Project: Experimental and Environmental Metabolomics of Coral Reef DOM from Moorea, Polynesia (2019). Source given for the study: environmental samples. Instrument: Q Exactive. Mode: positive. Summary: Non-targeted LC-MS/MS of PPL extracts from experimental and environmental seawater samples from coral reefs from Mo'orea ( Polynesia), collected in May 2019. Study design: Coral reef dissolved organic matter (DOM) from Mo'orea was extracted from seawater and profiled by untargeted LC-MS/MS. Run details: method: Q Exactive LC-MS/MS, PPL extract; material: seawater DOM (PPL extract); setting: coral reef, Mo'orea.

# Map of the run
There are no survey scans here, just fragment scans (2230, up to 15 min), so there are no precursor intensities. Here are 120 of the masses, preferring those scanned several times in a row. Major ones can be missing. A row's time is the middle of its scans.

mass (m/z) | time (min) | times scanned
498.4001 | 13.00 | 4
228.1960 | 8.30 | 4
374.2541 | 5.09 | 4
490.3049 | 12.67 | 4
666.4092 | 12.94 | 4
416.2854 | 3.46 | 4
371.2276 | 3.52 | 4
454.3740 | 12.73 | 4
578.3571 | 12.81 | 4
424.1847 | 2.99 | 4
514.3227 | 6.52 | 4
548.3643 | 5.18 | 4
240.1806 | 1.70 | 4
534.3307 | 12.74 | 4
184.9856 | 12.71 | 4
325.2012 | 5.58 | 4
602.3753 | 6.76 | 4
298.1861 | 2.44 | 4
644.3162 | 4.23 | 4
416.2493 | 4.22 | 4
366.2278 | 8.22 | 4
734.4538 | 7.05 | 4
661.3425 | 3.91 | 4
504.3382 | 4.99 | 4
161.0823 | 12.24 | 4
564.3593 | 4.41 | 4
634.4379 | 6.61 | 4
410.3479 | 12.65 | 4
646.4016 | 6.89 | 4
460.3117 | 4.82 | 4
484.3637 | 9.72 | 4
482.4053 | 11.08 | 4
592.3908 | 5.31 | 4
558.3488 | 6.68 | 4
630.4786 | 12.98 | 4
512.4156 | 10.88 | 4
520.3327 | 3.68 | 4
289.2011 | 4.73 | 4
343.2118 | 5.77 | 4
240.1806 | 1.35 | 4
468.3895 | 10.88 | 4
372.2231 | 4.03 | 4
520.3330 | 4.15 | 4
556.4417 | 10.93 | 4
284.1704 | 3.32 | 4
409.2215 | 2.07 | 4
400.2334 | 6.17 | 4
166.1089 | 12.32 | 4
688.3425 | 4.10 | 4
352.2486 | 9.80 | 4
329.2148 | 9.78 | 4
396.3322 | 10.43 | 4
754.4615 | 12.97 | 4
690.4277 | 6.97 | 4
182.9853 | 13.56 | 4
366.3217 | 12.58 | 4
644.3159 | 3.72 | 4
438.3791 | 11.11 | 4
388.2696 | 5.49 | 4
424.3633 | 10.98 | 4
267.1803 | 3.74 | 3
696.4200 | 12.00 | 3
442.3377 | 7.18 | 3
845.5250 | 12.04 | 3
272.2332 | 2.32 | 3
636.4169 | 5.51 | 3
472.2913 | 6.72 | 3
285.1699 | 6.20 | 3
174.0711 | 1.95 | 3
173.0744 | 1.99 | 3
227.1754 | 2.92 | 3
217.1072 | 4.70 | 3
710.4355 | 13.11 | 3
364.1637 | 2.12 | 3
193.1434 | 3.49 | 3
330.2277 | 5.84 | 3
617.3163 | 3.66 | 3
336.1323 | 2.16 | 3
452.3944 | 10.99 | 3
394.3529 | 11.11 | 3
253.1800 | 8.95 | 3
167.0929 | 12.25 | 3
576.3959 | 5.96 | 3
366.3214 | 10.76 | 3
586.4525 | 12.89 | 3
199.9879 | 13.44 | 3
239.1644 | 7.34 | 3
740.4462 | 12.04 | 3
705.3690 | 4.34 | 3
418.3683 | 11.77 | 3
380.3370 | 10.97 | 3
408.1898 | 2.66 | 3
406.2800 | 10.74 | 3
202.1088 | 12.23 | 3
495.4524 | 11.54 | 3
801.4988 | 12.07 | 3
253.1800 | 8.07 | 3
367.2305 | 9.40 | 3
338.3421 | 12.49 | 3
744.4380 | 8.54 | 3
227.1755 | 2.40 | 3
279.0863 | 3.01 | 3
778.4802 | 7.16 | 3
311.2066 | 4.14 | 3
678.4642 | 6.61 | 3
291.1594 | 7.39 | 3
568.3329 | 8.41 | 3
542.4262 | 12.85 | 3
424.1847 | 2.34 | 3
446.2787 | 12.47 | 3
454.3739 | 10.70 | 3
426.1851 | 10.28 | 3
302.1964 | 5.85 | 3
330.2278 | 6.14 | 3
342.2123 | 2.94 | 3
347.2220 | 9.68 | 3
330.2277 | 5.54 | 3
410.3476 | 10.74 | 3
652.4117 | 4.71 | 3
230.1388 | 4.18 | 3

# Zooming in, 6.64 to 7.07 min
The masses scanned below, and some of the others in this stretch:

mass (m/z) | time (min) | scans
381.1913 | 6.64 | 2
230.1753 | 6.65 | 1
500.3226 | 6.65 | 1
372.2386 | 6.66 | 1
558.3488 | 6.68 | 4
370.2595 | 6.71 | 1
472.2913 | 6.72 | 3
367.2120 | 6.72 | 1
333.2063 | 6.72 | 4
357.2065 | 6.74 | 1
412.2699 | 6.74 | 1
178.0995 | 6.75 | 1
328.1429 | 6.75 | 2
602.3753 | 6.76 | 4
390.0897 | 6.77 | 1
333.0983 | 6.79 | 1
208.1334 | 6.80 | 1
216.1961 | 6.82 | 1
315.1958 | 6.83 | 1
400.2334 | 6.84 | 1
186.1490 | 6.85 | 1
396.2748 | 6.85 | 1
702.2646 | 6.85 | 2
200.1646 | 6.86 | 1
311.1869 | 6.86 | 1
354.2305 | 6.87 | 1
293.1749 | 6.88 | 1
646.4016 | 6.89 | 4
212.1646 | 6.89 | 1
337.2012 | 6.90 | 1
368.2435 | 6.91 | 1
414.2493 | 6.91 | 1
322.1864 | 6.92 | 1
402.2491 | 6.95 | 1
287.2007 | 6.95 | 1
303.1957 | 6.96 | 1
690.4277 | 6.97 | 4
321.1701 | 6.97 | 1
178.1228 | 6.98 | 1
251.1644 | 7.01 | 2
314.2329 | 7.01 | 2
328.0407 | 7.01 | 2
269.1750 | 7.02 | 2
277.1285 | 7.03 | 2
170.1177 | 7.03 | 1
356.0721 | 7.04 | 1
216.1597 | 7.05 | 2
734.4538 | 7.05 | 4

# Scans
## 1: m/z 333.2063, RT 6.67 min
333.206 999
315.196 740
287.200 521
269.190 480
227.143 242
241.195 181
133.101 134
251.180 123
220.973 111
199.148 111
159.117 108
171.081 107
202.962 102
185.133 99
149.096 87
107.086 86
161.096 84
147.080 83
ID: The ion is C20H29O4+. Confidence 1.00.
Peak formulas, by exact mass:
  m/z 107.086 C8H11+
  m/z 147.080 C10H11O+
  m/z 149.096 C10H13O+
  m/z 159.117 C12H15+
  m/z 161.096 C11H13O+
  m/z 171.081 C12H11O+
  m/z 185.133 C14H17+
  m/z 199.148 C15H19+
  m/z 227.143 C16H19O+
  m/z 241.195 C18H25+ (loss of C2H4O4)
  m/z 251.180 C19H23+
  m/z 269.190 C19H25O+ (loss of CH2O2 + H2O)
  m/z 287.200 C19H27O2+ (loss of CH2O2)
  m/z 315.196 C20H27O3+ (loss of H2O)
  m/z 333.206 C20H29O4+ precursor

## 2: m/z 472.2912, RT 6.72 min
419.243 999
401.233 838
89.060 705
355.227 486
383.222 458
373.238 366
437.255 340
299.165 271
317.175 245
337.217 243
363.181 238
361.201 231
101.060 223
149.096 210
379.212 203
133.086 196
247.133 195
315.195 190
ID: C24H42NO8+; most likely C24H38O8 as [M+NH4]+. No structure assigned. Confidence 0.92.
Peak formulas, by exact mass:
  m/z 89.060 C4H9O2+
  m/z 101.060 C5H9O2+
  m/z 149.096 C10H13O+
  m/z 247.133 C15H19O3+
  m/z 337.217 C23H29O2+
  m/z 355.227 C23H31O3+
  m/z 361.201 C21H29O5+
  m/z 373.238 C23H33O4+
  m/z 379.212 C21H31O6+
  m/z 383.222 C24H31O4+
  m/z 401.233 C24H33O5+
  m/z 419.243 C24H35O6+ (loss of 2 H2O + NH3)
  m/z 437.255 C24H37O7+ (loss of H2O + NH3)

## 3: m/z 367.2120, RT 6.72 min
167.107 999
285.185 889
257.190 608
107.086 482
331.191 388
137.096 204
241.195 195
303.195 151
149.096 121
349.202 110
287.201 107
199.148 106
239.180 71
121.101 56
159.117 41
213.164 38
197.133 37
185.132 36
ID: The ion is C20H31O6+. Confidence 1.00.
Peak formulas, by exact mass:
  m/z 107.086 C8H11+
  m/z 121.101 C9H13+
  m/z 137.096 C9H13O+
  m/z 149.096 C10H13O+
  m/z 159.117 C12H15+
  m/z 167.107 C10H15O2+
  m/z 199.148 C15H19+
  m/z 239.180 C18H23+
  m/z 241.195 C18H25+
  m/z 257.190 C18H25O+
  m/z 285.185 C19H25O2+
  m/z 287.201 C19H27O2+ (loss of CH4O4)
  m/z 303.195 C19H27O3+ (loss of CH2O2 + H2O)
  m/z 331.191 C20H27O4+ (loss of 2 H2O)
  m/z 349.202 C20H29O5+ (loss of H2O)

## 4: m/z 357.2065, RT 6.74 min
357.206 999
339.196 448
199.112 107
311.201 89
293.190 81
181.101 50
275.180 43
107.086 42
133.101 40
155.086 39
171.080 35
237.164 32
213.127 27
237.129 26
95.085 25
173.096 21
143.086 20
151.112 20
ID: The ion is C22H29O4+. Confidence 0.99.
Peak formulas, by exact mass:
  m/z 95.085 C7H11+
  m/z 107.086 C8H11+
  m/z 143.086 C11H11+
  m/z 151.112 C10H15O+
  m/z 155.086 C12H11+
  m/z 171.080 C12H11O+
  m/z 173.096 C12H13O+
  m/z 181.101 C14H13+
  m/z 199.112 C14H15O+
  m/z 213.127 C15H17O+
  m/z 237.164 C18H21+
  m/z 275.180 C21H23+
  m/z 293.190 C21H25O+ (loss of CH2O2 + H2O)
  m/z 311.201 C21H27O2+ (loss of CH2O2)
  m/z 339.196 C22H27O3+ (loss of H2O)
  m/z 357.206 C22H29O4+ precursor

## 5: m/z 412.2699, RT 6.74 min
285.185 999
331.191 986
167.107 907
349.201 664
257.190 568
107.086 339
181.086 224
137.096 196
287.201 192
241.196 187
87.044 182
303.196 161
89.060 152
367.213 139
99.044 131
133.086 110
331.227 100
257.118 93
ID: C22H38NO6+; most likely C22H34O6 as [M+NH4]+. No structure assigned. Confidence 0.89.
Peak formulas, by exact mass:
  m/z 87.044 C4H7O2+
  m/z 99.044 C5H7O2+
  m/z 107.086 C8H11+
  m/z 137.096 C9H13O+
  m/z 167.107 C10H15O2+
  m/z 181.086 C10H13O3+
  m/z 285.185 C19H25O2+
  m/z 287.201 C19H27O2+
  m/z 303.196 C19H27O3+
  m/z 331.191 C20H27O4+
  m/z 331.227 C21H31O3+
  m/z 349.201 C20H29O5+

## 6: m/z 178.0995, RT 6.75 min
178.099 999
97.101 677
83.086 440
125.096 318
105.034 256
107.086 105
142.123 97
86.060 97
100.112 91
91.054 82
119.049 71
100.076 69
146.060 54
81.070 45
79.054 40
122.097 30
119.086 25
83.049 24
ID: [M+H]+ of C8H16ClNO; best candidate, uncertain: 8-chlorooctanamide, NC(=O)CCCCCCCCl. Confidence 0.63.
Ranked candidates for C8H16ClNO [M+H]+:
  8-chlorooctanamide, NC(=O)CCCCCCCCl: 63%
  something else: 37%
Peak formulas, by exact mass:
  m/z 79.054 C6H7+
  m/z 81.070 C6H9+
  m/z 83.086 C6H11+ (loss of C2H6ClNO)
  m/z 86.060 C4H8NO+ (loss of C4H9Cl)
  m/z 97.101 C7H13+ (loss of CH4ClNO)
  m/z 100.076 C5H10NO+ (loss of C3H7Cl)
  m/z 100.112 C6H14N+ (loss of C2H3ClO)
  m/z 142.123 C8H16NO+ (loss of HCl)
  m/z 178.099 C8H17ClNO+ precursor

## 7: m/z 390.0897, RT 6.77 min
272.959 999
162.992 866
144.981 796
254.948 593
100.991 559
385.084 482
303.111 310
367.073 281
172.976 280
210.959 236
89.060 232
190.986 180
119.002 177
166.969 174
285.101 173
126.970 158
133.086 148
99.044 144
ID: Reads as calcium adduct ion (CaC14H24NO7S+). Confidence 0.52.

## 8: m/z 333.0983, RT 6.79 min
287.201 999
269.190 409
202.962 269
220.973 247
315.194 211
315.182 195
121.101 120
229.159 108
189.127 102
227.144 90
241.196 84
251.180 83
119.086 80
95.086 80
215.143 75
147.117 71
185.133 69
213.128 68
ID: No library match. No formula scored well. Fragments with one fitting formula: 147.117 C11H15+, 121.101 C9H13+, 119.086 C9H11+, 95.086 C7H11+.

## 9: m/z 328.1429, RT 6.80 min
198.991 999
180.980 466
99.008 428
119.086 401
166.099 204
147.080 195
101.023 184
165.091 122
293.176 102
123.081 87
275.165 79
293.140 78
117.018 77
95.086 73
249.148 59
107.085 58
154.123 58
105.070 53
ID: Tentative composition C12H26NO7S+. Confidence 0.56.
Peak formulas, by exact mass:
  m/z 95.086 C7H11+
  m/z 99.008 C4H3O3+
  m/z 101.023 C4H5O3+
  m/z 105.070 C8H9+
  m/z 107.085 C8H11+
  m/z 117.018 C4H5O4+
  m/z 119.086 C9H11+
  m/z 123.081 C8H11O+
  m/z 147.080 C10H11O+
  m/z 154.123 C9H16NO+
  m/z 165.091 C10H13O2+
  m/z 166.099 C10H14O2+•
  m/z 198.991 C4H7O7S+

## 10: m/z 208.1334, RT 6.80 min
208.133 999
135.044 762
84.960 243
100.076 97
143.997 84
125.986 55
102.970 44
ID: The ion is C12H18NO2+. Confidence 1.00. Class: Benzene and substituted derivatives.
Peak formulas, by exact mass:
  m/z 100.076 C5H10NO+
  m/z 135.044 C8H7O2+ (loss of C4H11N)
  m/z 208.133 C12H18NO2+ precursor

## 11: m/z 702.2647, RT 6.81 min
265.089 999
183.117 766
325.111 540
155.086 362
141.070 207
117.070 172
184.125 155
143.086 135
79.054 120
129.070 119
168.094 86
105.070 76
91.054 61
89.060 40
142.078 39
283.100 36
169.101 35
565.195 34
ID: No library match. No formula scored well. Fragments with one fitting formula: 155.086 C12H11+, 143.086 C11H11+, 141.070 C11H9+, 129.070 C10H9+, 117.070 C9H9+, 105.070 C8H9+, 91.054 C7H7+, 79.054 C6H7+.

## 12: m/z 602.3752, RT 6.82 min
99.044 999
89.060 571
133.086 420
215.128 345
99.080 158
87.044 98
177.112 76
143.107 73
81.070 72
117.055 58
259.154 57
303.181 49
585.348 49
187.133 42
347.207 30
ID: C27H56NO13+; most likely C27H52O13 as [M+NH4]+. No structure assigned. Confidence 0.99.
Peak formulas, by exact mass:
  m/z 81.070 C6H9+
  m/z 87.044 C4H7O2+
  m/z 89.060 C4H9O2+
  m/z 99.044 C5H7O2+
  m/z 99.080 C6H11O+
  m/z 117.055 C5H9O3+
  m/z 143.107 C8H15O2+
  m/z 177.112 C8H17O4+
  m/z 187.133 C10H19O3+
  m/z 215.128 C11H19O4+
  m/z 259.154 C13H23O5+
  m/z 303.181 C15H27O6+
  m/z 585.348 C27H53O13+ (loss of NH3)

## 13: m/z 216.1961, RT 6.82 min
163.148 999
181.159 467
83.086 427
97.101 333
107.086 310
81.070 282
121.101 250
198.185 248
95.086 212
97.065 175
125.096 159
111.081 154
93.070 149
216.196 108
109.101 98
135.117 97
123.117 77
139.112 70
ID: The ion is C12H26NO2+. Confidence 1.00.
Peak formulas, by exact mass:
  m/z 81.070 C6H9+
  m/z 83.086 C6H11+
  m/z 93.070 C7H9+
  m/z 95.086 C7H11+
  m/z 97.065 C6H9O+
  m/z 97.101 C7H13+
  m/z 107.086 C8H11+
  m/z 109.101 C8H13+
  m/z 111.081 C7H11O+
  m/z 121.101 C9H13+
  m/z 123.117 C9H15+
  m/z 135.117 C10H15+
  m/z 139.112 C9H15O+
  m/z 163.148 C12H19+ (loss of 2 H2O + NH3)
  m/z 181.159 C12H21O+ (loss of H2O + NH3)
  m/z 198.185 C12H24NO+ (loss of H2O)
  m/z 216.196 C12H26NO2+ precursor

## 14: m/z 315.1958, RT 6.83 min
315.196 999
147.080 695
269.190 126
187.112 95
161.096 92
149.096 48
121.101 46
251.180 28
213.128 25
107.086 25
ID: The ion is C20H27O3+. Confidence 1.00.
Peak formulas, by exact mass:
  m/z 121.101 C9H13+
  m/z 147.080 C10H11O+
  m/z 149.096 C10H13O+
  m/z 161.096 C11H13O+
  m/z 187.112 C13H15O+
  m/z 251.180 C19H23+ (loss of CH2O2 + H2O)
  m/z 269.190 C19H25O+ (loss of CH2O2)
  m/z 315.196 C20H27O3+ precursor

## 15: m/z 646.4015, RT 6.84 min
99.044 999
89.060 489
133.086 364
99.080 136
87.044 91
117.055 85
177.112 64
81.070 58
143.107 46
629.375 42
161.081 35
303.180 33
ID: C29H60NO14+; most likely C29H56O14 as [M+NH4]+. No structure assigned. Confidence 0.99. Class: Carboxylic acids and derivatives.
Ranked candidates for C29H56O14 [M+NH4]+:
  C#CCOCCOCCOCCOCCOCCOCCOCCOCCOCCOCCOCCOCCOCCO: 21%
  something else: 79%
Peak formulas, by exact mass:
  m/z 81.070 C6H9+
  m/z 87.044 C4H7O2+
  m/z 89.060 C4H9O2+
  m/z 99.044 C5H7O2+
  m/z 99.080 C6H11O+
  m/z 117.055 C5H9O3+
  m/z 143.107 C8H15O2+
  m/z 177.112 C8H17O4+
  m/z 629.375 C29H57O14+ (loss of NH3)

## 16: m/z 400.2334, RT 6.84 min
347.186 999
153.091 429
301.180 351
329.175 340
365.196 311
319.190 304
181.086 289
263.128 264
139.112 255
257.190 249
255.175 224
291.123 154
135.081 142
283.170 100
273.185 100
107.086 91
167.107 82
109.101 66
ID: C20H34NO7+; most likely C20H30O7 as [M+NH4]+. No structure assigned. Confidence 0.96.
Peak formulas, by exact mass:
  m/z 107.086 C8H11+
  m/z 109.101 C8H13+
  m/z 135.081 C9H11O+
  m/z 139.112 C9H15O+
  m/z 153.091 C9H13O2+
  m/z 167.107 C10H15O2+
  m/z 181.086 C10H13O3+
  m/z 255.175 C18H23O+
  m/z 257.190 C18H25O+
  m/z 273.185 C18H25O2+
  m/z 283.170 C19H23O2+
  m/z 301.180 C19H25O3+
  m/z 319.190 C19H27O4+
  m/z 329.175 C20H25O4+
  m/z 347.186 C20H27O5+ (loss of 2 H2O + NH3)
  m/z 365.196 C20H29O6+ (loss of H2O + NH3)

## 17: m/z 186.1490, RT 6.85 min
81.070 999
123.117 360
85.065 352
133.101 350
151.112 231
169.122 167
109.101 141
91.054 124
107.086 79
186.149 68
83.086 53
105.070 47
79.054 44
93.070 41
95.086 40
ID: The ion is C10H20NO2+. Confidence 1.00.
Peak formulas, by exact mass:
  m/z 79.054 C6H7+
  m/z 81.070 C6H9+
  m/z 83.086 C6H11+
  m/z 85.065 C5H9O+
  m/z 91.054 C7H7+
  m/z 93.070 C7H9+
  m/z 105.070 C8H9+
  m/z 107.086 C8H11+
  m/z 109.101 C8H13+ (loss of C2H7NO2)
  m/z 123.117 C9H15+ (loss of CH5NO2)
  m/z 151.112 C10H15O+ (loss of H2O + NH3)
  m/z 169.122 C10H17O2+ (loss of NH3)
  m/z 186.149 C10H20NO2+ precursor

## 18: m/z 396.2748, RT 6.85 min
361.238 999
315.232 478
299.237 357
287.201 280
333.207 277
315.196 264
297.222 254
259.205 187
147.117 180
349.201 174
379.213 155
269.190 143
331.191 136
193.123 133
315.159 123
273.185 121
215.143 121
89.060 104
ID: C22H38NO5+; most likely C22H34O5 as [M+NH4]+. No structure assigned. Confidence 0.92.
Peak formulas, by exact mass:
  m/z 147.117 C11H15+
  m/z 193.123 C12H17O2+
  m/z 215.143 C15H19O+
  m/z 259.205 C18H27O+
  m/z 269.190 C19H25O+
  m/z 287.201 C19H27O2+
  m/z 297.222 C21H29O+
  m/z 299.237 C21H31O+
  m/z 315.196 C20H27O3+
  m/z 315.232 C21H31O2+
  m/z 333.207 C20H29O4+
  m/z 361.238 C22H33O4+ (loss of H2O + NH3)

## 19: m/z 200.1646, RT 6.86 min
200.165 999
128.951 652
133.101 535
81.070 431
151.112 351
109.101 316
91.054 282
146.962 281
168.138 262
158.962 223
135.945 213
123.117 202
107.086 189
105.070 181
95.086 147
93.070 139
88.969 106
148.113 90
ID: C11H22NO2+; most likely C11H21NO2 as [M+H]+. No structure assigned. Confidence 0.88.
Peak formulas, by exact mass:
  m/z 81.070 C6H9+
  m/z 91.054 C7H7+
  m/z 93.070 C7H9+
  m/z 95.086 C7H11+
  m/z 105.070 C8H9+
  m/z 107.086 C8H11+
  m/z 109.101 C8H13+ (loss of C3H9NO2)
  m/z 123.117 C9H15+ (loss of C2H7NO2)
  m/z 148.113 C10H14N+
  m/z 151.112 C10H15O+
  m/z 168.138 C10H18NO+ (loss of CH4O)
  m/z 200.165 C11H22NO2+ precursor

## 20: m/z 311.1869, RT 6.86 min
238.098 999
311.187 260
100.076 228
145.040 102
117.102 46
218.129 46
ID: C18H23N4O+; most likely C18H22N4O as [M+H]+. No structure assigned. Confidence 0.84.
Ranked candidates for C18H22N4O [M+H]+:
  CCN(CC)C(=O)NC(=Nc1ccccc1)Nc1ccccc1 (in silico): 15%
  something else: 85%
Peak formulas, by exact mass:
  m/z 100.076 C5H10NO+
  m/z 117.102 C5H13N2O+
  m/z 145.040 C8H5N2O+
  m/z 218.129 C12H16N3O+ (loss of C6H7N)
  m/z 238.098 C14H12N3O+ (loss of C4H11N)
  m/z 311.187 C18H23N4O+ precursor

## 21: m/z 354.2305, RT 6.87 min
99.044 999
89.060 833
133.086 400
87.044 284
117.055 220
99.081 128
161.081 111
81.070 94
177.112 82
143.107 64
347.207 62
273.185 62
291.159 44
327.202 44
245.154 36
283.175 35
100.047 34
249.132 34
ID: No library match. Tentative formulas, best first: C16H36NO5S+, score 0.18. Fragments with one fitting formula: 143.107 C8H15O2+, 117.055 C5H9O3+, 99.081 C6H11O+, 99.044 C5H7O2+, 89.060 C4H9O2+, 87.044 C4H7O2+, 81.070 C6H9+. Possible markers: 89.060 (polyethylene glycol unit).

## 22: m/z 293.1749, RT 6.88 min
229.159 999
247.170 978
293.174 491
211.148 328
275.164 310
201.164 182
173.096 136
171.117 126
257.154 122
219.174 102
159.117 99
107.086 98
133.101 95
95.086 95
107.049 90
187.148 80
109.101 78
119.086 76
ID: The ion is C17H25O4+. Confidence 1.00.
Peak formulas, by exact mass:
  m/z 95.086 C7H11+
  m/z 107.049 C7H7O+
  m/z 107.086 C8H11+
  m/z 109.101 C8H13+
  m/z 119.086 C9H11+
  m/z 159.117 C12H15+
  m/z 171.117 C13H15+
  m/z 173.096 C12H13O+
  m/z 187.148 C14H19+
  m/z 201.164 C15H21+ (loss of C2H4O4)
  m/z 211.148 C16H19+
  m/z 219.174 C15H23O+ (loss of C2H2O3)
  m/z 229.159 C16H21O+ (loss of CH2O2 + H2O)
  m/z 247.170 C16H23O2+ (loss of CH2O2)
  m/z 257.154 C17H21O2+ (loss of 2 H2O)
  m/z 275.164 C17H23O3+ (loss of H2O)
  m/z 293.174 C17H25O4+ precursor

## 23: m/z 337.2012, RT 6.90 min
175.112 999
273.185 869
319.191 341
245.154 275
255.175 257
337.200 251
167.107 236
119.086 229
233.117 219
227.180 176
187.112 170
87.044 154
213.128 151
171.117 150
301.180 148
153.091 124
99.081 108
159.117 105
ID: The ion is C19H29O5+. Confidence 0.96.
Peak formulas, by exact mass:
  m/z 87.044 C4H7O2+
  m/z 99.081 C6H11O+
  m/z 119.086 C9H11+
  m/z 153.091 C9H13O2+
  m/z 159.117 C12H15+
  m/z 167.107 C10H15O2+
  m/z 171.117 C13H15+
  m/z 175.112 C12H15O+
  m/z 187.112 C13H15O+
  m/z 227.180 C17H23+
  m/z 233.117 C14H17O3+
  m/z 245.154 C16H21O2+ (loss of C3H8O3)
  m/z 255.175 C18H23O+
  m/z 273.185 C18H25O2+ (loss of CH2O2 + H2O)
  m/z 301.180 C19H25O3+ (loss of 2 H2O)
  m/z 319.191 C19H27O4+ (loss of H2O)
  m/z 337.200 C19H29O5+ precursor

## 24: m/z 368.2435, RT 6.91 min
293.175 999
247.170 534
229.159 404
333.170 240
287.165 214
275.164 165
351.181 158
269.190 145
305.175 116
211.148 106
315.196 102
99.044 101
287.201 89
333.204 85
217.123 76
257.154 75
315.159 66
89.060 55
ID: C20H34NO5+; most likely C20H30O5 as [M+NH4]+. No structure assigned. Confidence 0.95.
Ranked candidates for C20H30O5 [M+NH4]+:
  CC1C(=O)C23CC(O)C4C(C)(C(=O)O)CCCC4(C)C2(O)CCC1C3: 11%
  CC1(C(=O)O)CCCC2(C)C1CCC13OC1C1(C(C)(C)O)OC1CC23: 7%
  something else: 82%
Peak formulas, by exact mass:
  m/z 99.044 C5H7O2+
  m/z 247.170 C16H23O2+
  m/z 257.154 C17H21O2+
  m/z 269.190 C19H25O+
  m/z 275.164 C17H23O3+
  m/z 287.165 C18H23O3+
  m/z 287.201 C19H27O2+
  m/z 293.175 C17H25O4+ (loss of C3H9NO)
  m/z 305.175 C18H25O4+
  m/z 315.196 C20H27O3+ (loss of 2 H2O + NH3)

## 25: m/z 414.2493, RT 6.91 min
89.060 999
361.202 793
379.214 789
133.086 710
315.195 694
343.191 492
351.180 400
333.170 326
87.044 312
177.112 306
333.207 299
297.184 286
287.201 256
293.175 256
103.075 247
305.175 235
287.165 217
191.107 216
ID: Tentative composition C21H36NO7+. Confidence 0.73.
Peak formulas, by exact mass:
  m/z 87.044 C4H7O2+
  m/z 89.060 C4H9O2+
  m/z 103.075 C5H11O2+
  m/z 177.112 C8H17O4+
  m/z 191.107 C12H15O2+
  m/z 287.165 C18H23O3+
  m/z 287.201 C19H27O2+
  m/z 293.175 C17H25O4+
  m/z 297.184 C20H25O2+
  m/z 305.175 C18H25O4+
  m/z 315.195 C20H27O3+
  m/z 333.170 C19H25O5+
  m/z 333.207 C20H29O4+
  m/z 343.191 C21H27O4+
  m/z 351.180 C19H27O6+
  m/z 361.202 C21H29O5+ (loss of 2 H2O + NH3)

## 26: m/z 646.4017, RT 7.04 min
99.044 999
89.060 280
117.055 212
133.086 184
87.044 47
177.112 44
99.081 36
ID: C29H60NO14+; most likely C29H56O14 as [M+NH4]+. No structure assigned. Confidence 0.99. Class: Carboxylic acids and derivatives.
Ranked candidates for C29H56O14 [M+NH4]+:
  C#CCOCCOCCOCCOCCOCCOCCOCCOCCOCCOCCOCCOCCOCCO: 21%
  something else: 79%
Peak formulas, by exact mass:
  m/z 87.044 C4H7O2+
  m/z 89.060 C4H9O2+
  m/z 99.044 C5H7O2+
  m/z 117.055 C5H9O3+
  m/z 177.112 C8H17O4+

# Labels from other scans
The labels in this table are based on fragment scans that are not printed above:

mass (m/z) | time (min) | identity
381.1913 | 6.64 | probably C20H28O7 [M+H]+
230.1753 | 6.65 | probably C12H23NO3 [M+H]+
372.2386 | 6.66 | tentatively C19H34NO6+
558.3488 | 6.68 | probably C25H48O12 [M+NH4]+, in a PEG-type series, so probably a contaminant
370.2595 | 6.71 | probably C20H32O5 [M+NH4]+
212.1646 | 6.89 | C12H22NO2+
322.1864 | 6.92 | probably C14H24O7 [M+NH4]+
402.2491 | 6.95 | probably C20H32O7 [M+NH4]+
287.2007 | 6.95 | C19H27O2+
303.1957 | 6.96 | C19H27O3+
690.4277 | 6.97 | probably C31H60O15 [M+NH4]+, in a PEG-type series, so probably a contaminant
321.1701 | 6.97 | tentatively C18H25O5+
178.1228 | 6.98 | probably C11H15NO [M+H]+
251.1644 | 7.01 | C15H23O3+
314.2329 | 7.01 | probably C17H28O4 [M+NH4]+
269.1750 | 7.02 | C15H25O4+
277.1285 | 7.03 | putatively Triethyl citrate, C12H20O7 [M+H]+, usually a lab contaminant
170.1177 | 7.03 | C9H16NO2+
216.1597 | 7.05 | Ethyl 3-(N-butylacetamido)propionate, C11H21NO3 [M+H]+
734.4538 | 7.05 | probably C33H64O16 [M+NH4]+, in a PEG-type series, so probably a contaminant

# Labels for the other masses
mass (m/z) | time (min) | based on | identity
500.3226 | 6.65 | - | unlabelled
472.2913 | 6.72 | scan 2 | probably C24H38O8 [M+NH4]+
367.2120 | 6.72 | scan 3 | C20H31O6+
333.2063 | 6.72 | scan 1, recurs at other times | C20H29O4+ (perhaps background, or a peak's tail)
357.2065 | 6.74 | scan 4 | C22H29O4+
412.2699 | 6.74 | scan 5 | probably C22H34O6 [M+NH4]+
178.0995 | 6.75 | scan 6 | tentatively 8-chlorooctanamide, C8H16ClNO [M+H]+
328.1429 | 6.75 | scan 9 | tentatively C12H26NO7S+
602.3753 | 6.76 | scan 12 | probably C27H52O13 [M+NH4]+, in a PEG-type series, so probably a contaminant
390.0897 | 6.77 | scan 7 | probably a calcium adduct ion
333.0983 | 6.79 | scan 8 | unlabelled
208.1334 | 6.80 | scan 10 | C12H18NO2+
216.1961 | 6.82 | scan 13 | C12H26NO2+
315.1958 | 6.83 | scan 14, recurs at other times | C20H27O3+ (perhaps background, or a peak's tail)
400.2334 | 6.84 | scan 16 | probably C20H30O7 [M+NH4]+
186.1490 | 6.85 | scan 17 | C10H20NO2+
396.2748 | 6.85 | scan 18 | probably C22H34O5 [M+NH4]+
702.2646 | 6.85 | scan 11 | unlabelled
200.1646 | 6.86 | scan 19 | probably C11H21NO2 [M+H]+
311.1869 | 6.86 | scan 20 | probably C18H22N4O [M+H]+
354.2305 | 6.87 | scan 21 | unlabelled
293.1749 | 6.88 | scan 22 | C17H25O4+
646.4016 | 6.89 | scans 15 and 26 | probably C29H56O14 [M+NH4]+, in a PEG-type series, so probably a contaminant
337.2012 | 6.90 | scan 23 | C19H29O5+
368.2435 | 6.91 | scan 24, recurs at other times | probably C20H30O5 [M+NH4]+ (perhaps background, or a peak's tail)
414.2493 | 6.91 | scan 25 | tentatively C21H36NO7+
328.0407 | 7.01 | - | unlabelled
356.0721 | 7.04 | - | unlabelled